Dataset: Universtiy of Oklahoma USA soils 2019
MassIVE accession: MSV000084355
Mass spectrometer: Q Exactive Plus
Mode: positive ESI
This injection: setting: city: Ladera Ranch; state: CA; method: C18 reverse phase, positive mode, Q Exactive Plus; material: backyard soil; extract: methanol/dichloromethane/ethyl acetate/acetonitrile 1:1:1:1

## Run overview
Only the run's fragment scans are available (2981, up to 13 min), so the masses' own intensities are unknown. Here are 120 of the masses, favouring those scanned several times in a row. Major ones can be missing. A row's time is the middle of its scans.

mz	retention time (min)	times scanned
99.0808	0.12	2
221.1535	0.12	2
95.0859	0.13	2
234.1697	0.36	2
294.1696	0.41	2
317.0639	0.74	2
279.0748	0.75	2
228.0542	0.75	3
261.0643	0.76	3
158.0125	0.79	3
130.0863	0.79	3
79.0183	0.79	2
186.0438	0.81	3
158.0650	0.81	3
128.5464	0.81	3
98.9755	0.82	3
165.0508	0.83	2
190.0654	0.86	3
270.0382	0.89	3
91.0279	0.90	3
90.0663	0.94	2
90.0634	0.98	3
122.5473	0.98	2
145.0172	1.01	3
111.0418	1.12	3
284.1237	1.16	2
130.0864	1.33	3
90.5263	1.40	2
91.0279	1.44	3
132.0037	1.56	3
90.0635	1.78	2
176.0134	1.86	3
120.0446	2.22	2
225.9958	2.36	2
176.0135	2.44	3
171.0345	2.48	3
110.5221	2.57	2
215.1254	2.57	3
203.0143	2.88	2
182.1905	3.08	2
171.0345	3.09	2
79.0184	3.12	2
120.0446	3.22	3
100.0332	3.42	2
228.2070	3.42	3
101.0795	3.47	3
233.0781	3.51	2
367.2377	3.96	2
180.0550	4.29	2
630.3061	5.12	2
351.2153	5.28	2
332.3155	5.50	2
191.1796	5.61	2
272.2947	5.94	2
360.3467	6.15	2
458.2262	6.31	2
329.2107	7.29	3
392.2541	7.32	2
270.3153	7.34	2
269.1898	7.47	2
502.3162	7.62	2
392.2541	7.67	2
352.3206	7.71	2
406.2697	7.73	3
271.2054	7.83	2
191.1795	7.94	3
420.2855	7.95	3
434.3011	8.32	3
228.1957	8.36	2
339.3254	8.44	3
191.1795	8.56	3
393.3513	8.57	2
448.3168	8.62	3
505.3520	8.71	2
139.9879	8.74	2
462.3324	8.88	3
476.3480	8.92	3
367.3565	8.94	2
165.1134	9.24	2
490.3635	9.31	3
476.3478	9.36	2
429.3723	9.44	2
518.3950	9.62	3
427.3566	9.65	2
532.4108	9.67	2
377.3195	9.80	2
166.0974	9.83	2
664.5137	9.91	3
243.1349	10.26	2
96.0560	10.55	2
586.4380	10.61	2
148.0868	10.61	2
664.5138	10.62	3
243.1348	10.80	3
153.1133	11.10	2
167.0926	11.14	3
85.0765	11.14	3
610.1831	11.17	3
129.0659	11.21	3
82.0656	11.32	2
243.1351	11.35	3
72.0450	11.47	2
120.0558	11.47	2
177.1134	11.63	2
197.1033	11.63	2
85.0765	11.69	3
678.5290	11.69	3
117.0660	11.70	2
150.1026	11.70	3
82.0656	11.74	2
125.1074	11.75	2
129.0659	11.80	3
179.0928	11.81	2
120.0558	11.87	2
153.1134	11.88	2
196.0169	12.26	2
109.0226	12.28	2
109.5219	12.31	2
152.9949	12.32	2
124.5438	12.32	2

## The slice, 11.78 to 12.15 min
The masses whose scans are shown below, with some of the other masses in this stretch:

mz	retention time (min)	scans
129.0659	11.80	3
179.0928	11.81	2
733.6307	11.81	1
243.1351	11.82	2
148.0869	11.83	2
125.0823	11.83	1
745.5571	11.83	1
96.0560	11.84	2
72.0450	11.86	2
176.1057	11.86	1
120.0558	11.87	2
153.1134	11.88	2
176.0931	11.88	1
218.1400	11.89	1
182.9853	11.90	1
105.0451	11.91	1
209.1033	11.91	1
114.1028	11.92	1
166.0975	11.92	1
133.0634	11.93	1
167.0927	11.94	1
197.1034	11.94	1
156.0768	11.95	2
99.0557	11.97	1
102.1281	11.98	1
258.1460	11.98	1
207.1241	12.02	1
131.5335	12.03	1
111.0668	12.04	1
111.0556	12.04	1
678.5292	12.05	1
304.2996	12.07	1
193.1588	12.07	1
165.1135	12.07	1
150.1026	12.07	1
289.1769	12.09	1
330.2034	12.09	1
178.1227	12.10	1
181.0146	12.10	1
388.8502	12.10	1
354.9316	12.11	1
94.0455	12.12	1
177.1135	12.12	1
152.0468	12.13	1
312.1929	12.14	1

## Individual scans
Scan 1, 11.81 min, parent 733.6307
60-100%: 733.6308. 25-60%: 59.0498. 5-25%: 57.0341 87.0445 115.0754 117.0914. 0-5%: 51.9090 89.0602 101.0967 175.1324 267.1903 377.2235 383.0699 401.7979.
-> By mass alone: 117.0914 C6H13O2+, 115.0754 C6H11O2+, 101.0967 C6H13O+, 89.0602 C4H9O2+, 87.0445 C4H7O2+, 59.0498 C3H7O+, 57.0341 C3H5O+. Formula candidates: C41H85N2O8+, score 0.20; C44H86NaO6+, score 0.17.

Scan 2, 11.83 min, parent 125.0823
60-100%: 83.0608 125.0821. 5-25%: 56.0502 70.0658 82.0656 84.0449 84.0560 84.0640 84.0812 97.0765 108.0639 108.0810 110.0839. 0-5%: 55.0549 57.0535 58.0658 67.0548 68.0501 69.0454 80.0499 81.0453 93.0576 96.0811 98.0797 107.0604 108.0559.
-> Formula candidates: C5H9N4+, score 0.69. The first would be C5H8N4 as [M+H]+. If C5H9N4+: assigned product ions: 84.0560 C3H6N3+, 83.0608 C4H7N2+, 70.0658 C4H8N+, 56.0502 C3H6N+.

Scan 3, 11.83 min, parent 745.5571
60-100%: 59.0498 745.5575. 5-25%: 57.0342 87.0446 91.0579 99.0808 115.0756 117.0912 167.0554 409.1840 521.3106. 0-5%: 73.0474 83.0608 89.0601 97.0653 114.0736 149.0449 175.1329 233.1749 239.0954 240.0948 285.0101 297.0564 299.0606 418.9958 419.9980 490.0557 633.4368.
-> By mass alone: 117.0912 C6H13O2+, 115.0756 C6H11O2+, 99.0808 C6H11O+, 87.0446 C4H7O2+, 59.0498 C3H7O+, 57.0342 C3H5O+.

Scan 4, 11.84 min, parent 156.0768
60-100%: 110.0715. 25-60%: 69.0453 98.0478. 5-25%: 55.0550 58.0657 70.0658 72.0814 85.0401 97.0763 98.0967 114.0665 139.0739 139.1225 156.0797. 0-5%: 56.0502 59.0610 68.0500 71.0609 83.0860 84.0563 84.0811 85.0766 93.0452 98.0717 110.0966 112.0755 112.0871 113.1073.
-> Likely histidine, NC(Cc1c[nH]cn1)C(=O)O (C6H9N3O2, [M+H]+).
Possible structures for C6H9N3O2 [M+H]+ (probability):
- 76% histidine, NC(Cc1c[nH]cn1)C(=O)O
- 24% other
Peak assignments:
- 139.0739 C6H9N3O+•
- 114.0665 C4H8N3O+
- 110.0715 C5H8N3+ histidine immonium
- 97.0763 C5H9N2+
- 85.0401 C3H5N2O+
- 72.0814 C4H10N+
- 70.0658 C4H8N+
- 69.0453 C3H5N2+
- 58.0657 C3H8N+
- 55.0550 C4H7+

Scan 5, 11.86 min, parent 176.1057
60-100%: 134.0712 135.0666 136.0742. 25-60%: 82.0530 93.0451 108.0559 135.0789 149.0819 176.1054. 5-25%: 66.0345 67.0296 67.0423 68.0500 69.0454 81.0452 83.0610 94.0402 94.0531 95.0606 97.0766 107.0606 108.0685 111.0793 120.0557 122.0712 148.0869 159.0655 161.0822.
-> By mass alone: 161.0822 C8H9N4+, 148.0869 C8H10N3+, 135.0666 C6H7N4+, 134.0712 C7H8N3+, 122.0712 C6H8N3+, 120.0557 C6H6N3+, 108.0559 C5H6N3+, 107.0606 C6H7N2+, 97.0766 C5H9N2+, 68.0500 C4H6N+, 66.0345 C4H4N+.

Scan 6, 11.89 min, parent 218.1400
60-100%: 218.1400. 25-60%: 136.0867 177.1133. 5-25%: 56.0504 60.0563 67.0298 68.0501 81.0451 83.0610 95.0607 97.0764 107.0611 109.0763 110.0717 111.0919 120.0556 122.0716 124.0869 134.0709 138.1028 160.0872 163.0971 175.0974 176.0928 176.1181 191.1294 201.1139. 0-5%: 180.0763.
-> Composition C11H16N5+; not identified further. This scan alone may not settle the call.
Peak assignments:
- 218.1400 precursor
- 201.1139 C11H13N4+
- 191.1294 C10H15N4+
- 176.1181 C10H14N3+
- 176.0928 C8H10N5+
- 175.0974 C9H11N4+
- 163.0971 C8H11N4+
- 160.0872 C9H10N3+
- 138.1028 C7H12N3+
- 136.0867 C7H10N3+
- 134.0709 C7H8N3+
- 124.0869 C6H10N3+
- 122.0716 C6H8N3+
- 120.0556 C6H6N3+
- 111.0919 C6H11N2+
- 110.0717 C5H8N3+
- 109.0763 C6H9N2+
- 107.0611 C6H7N2+
- 97.0764 C5H9N2+
- 95.0607 C5H7N2+
- 83.0610 C4H7N2+
- 81.0451 C4H5N2+
- 68.0501 C4H6N+
- 67.0298 C3H3N2+
- 56.0504 C3H6N+

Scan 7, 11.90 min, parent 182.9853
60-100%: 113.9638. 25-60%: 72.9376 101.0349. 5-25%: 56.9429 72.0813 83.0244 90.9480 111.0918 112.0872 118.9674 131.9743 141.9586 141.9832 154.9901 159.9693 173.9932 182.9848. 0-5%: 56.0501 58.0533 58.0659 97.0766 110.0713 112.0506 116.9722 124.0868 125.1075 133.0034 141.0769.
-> Reads as iron adduct ion (FeC5H7N2O2+).

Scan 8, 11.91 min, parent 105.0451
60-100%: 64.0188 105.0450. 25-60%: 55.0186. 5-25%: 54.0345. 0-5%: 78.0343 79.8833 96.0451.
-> Tentative composition C6H5N2+. This scan alone may not settle the call.
Peak assignments:
- 105.0450 precursor
- 64.0188 C4H2N+

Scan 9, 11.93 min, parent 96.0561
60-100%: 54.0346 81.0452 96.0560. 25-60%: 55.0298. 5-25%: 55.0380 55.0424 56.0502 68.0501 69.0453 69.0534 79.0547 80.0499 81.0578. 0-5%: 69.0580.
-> Tentative composition C4H6N3+.

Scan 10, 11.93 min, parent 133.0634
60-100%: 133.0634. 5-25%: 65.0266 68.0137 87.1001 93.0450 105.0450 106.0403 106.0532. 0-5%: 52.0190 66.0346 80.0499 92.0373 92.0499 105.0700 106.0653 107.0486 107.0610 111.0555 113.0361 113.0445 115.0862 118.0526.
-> Mass differences fit HCN to 106.0532. By mass alone: 106.0403 C5H4N3+, 105.0700 C8H9+, 105.0450 C6H5N2+, 93.0450 C5H5N2+, 92.0499 C6H6N+, 80.0499 C5H6N+.

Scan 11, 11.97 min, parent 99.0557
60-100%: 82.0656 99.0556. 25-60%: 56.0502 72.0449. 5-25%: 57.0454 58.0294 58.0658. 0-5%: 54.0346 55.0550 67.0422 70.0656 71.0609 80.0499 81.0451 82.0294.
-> C4H7N2O+; most likely C4H6N2O as [M+H]+. No structure assigned.

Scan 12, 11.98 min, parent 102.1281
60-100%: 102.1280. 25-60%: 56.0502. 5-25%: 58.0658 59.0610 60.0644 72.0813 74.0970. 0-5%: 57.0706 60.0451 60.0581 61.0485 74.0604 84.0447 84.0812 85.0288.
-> Composition C6H16N+; not identified further.

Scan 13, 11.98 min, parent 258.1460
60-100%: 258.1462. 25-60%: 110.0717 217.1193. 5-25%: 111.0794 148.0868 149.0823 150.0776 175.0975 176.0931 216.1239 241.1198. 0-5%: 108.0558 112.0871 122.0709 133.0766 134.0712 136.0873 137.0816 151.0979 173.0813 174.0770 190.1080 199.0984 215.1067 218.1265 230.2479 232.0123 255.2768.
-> Tentative composition C12H16N7+. This scan alone may not settle the call.
Peak assignments:
- 258.1462 precursor
- 241.1198 C12H13N6+
- 217.1193 C10H13N6+
- 216.1239 C11H14N5+
- 199.0984 C11H11N4+
- 190.1080 C9H12N5+
- 176.0931 C8H10N5+
- 175.0975 C9H11N4+
- 174.0770 C8H8N5+
- 151.0979 C7H11N4+
- 150.0776 C6H8N5+
- 149.0823 C7H9N4+
- 148.0868 C8H10N3+
- 137.0816 C6H9N4+
- 136.0873 C7H10N3+
- 134.0712 C7H8N3+
- 133.0766 C8H9N2+
- 122.0709 C6H8N3+
- 112.0871 C5H10N3+
- 110.0717 C5H8N3+
- 108.0558 C5H6N3+

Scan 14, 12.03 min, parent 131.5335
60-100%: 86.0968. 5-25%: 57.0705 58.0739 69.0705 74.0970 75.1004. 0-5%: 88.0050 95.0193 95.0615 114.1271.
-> Not annotated.

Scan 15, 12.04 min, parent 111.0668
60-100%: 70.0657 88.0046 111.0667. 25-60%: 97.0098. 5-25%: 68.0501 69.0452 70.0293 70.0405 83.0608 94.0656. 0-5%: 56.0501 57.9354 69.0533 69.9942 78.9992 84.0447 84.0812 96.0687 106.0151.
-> Tentative composition C4H7N4+. May be an in-source fragment.

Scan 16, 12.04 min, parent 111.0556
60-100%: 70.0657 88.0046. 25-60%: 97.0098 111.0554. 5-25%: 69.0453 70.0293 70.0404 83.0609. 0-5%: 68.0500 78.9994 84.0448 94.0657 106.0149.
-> Tentative composition C5H7N2O+. May be an in-source fragment.

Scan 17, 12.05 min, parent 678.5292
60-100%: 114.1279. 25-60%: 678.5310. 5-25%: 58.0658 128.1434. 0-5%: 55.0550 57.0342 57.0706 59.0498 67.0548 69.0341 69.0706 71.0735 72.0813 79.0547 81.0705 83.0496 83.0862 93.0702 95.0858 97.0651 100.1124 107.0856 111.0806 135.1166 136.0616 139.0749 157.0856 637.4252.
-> Formula candidates: C40H72NO7+, score 0.86. The first would be C40H71NO7 as [M+H]+. If C40H72NO7+: assigned product ions: 128.1434 C8H18N+, 114.1279 C7H16N+, 100.1124 C6H14N+, 58.0658 C3H8N+.

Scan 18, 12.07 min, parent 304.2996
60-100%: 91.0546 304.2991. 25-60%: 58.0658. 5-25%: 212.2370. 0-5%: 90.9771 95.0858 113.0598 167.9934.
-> Composition C21H38N+; not identified further.
Peak assignments:
- 304.2991 precursor
- 212.2370 C14H30N+
- 91.0546 C7H7+
- 58.0658 C3H8N+

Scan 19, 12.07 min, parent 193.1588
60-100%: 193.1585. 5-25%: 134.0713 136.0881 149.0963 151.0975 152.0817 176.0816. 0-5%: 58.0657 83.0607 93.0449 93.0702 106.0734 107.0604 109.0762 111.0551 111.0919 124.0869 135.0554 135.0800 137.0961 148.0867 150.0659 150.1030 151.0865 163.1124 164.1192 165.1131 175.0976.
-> Mass differences fit C4H8 to 137.0961. By mass alone: 163.1124 C11H15O+, 150.1030 C8H12N3+, 149.0963 C10H13O+, 137.0961 C9H13O+, 124.0869 C6H10N3+, 93.0702 C7H9+.

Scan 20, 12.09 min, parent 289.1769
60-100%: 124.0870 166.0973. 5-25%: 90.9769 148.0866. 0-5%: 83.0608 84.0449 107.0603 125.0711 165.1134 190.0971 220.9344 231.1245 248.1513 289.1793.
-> C14H21N6O+; most likely C14H20N6O as [M+H]+. No structure assigned. This scan alone may not settle the call.
Peak assignments:
- 289.1793 precursor
- 166.0973 C8H12N3O+
- 148.0866 C8H10N3+
- 124.0870 C6H10N3+

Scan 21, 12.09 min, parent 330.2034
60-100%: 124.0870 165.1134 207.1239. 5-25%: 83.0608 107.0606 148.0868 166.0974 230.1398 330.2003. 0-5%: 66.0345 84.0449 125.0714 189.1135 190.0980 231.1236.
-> Tentative composition C16H24N7O+. This ion alone may not settle the call.
Peak assignments:
- 330.2003 precursor
- 230.1398 C12H16N5+
- 207.1239 C10H15N4O+
- 166.0974 C8H12N3O+
- 165.1134 C8H13N4+
- 148.0868 C8H10N3+
- 125.0714 C6H9N2O+
- 124.0870 C6H10N3+
- 107.0606 C6H7N2+
- 83.0608 C4H7N2+

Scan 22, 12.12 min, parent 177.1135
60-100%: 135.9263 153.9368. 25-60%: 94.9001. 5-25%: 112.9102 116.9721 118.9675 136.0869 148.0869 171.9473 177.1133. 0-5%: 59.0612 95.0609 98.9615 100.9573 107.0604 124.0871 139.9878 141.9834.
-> Composition C9H13N4+; not identified further. This scan alone may not settle the call. Much of the strong signal is not assigned to this ion.

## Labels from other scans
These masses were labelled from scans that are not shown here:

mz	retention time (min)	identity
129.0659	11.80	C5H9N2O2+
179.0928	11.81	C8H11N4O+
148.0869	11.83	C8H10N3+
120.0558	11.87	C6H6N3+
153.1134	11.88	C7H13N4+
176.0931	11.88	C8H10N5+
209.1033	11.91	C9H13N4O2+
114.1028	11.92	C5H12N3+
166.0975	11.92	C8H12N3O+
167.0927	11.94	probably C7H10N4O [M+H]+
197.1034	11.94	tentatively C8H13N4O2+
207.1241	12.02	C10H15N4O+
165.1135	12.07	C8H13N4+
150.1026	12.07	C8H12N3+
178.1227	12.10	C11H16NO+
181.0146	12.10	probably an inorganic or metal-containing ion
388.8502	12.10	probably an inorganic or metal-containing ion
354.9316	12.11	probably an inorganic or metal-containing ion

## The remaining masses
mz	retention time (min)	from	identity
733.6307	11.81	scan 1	no label
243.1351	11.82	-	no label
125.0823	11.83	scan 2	no label
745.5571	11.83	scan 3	no label
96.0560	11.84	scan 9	tentatively C4H6N3+
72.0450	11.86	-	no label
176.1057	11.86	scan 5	no label
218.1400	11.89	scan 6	probably C11H16N5+
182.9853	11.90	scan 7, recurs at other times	probably an iron adduct ion (perhaps background, or a peak's tail)
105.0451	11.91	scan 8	tentatively C6H5N2+
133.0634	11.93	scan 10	no label
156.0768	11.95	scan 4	likely histidine, C6H9N3O2 [M+H]+
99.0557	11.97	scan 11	probably C4H6N2O [M+H]+
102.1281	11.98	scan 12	probably C6H16N+
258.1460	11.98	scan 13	tentatively C12H16N7+
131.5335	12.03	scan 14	no label
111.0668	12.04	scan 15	tentatively C4H7N4+
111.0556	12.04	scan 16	tentatively C5H7N2O+
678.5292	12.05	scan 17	no label
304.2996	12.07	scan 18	C21H38N+
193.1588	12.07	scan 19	no label
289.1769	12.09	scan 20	probably C14H20N6O [M+H]+
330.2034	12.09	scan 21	tentatively C16H24N7O+
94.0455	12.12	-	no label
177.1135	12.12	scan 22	probably C9H13N4+ (the spectrum may be mixed)
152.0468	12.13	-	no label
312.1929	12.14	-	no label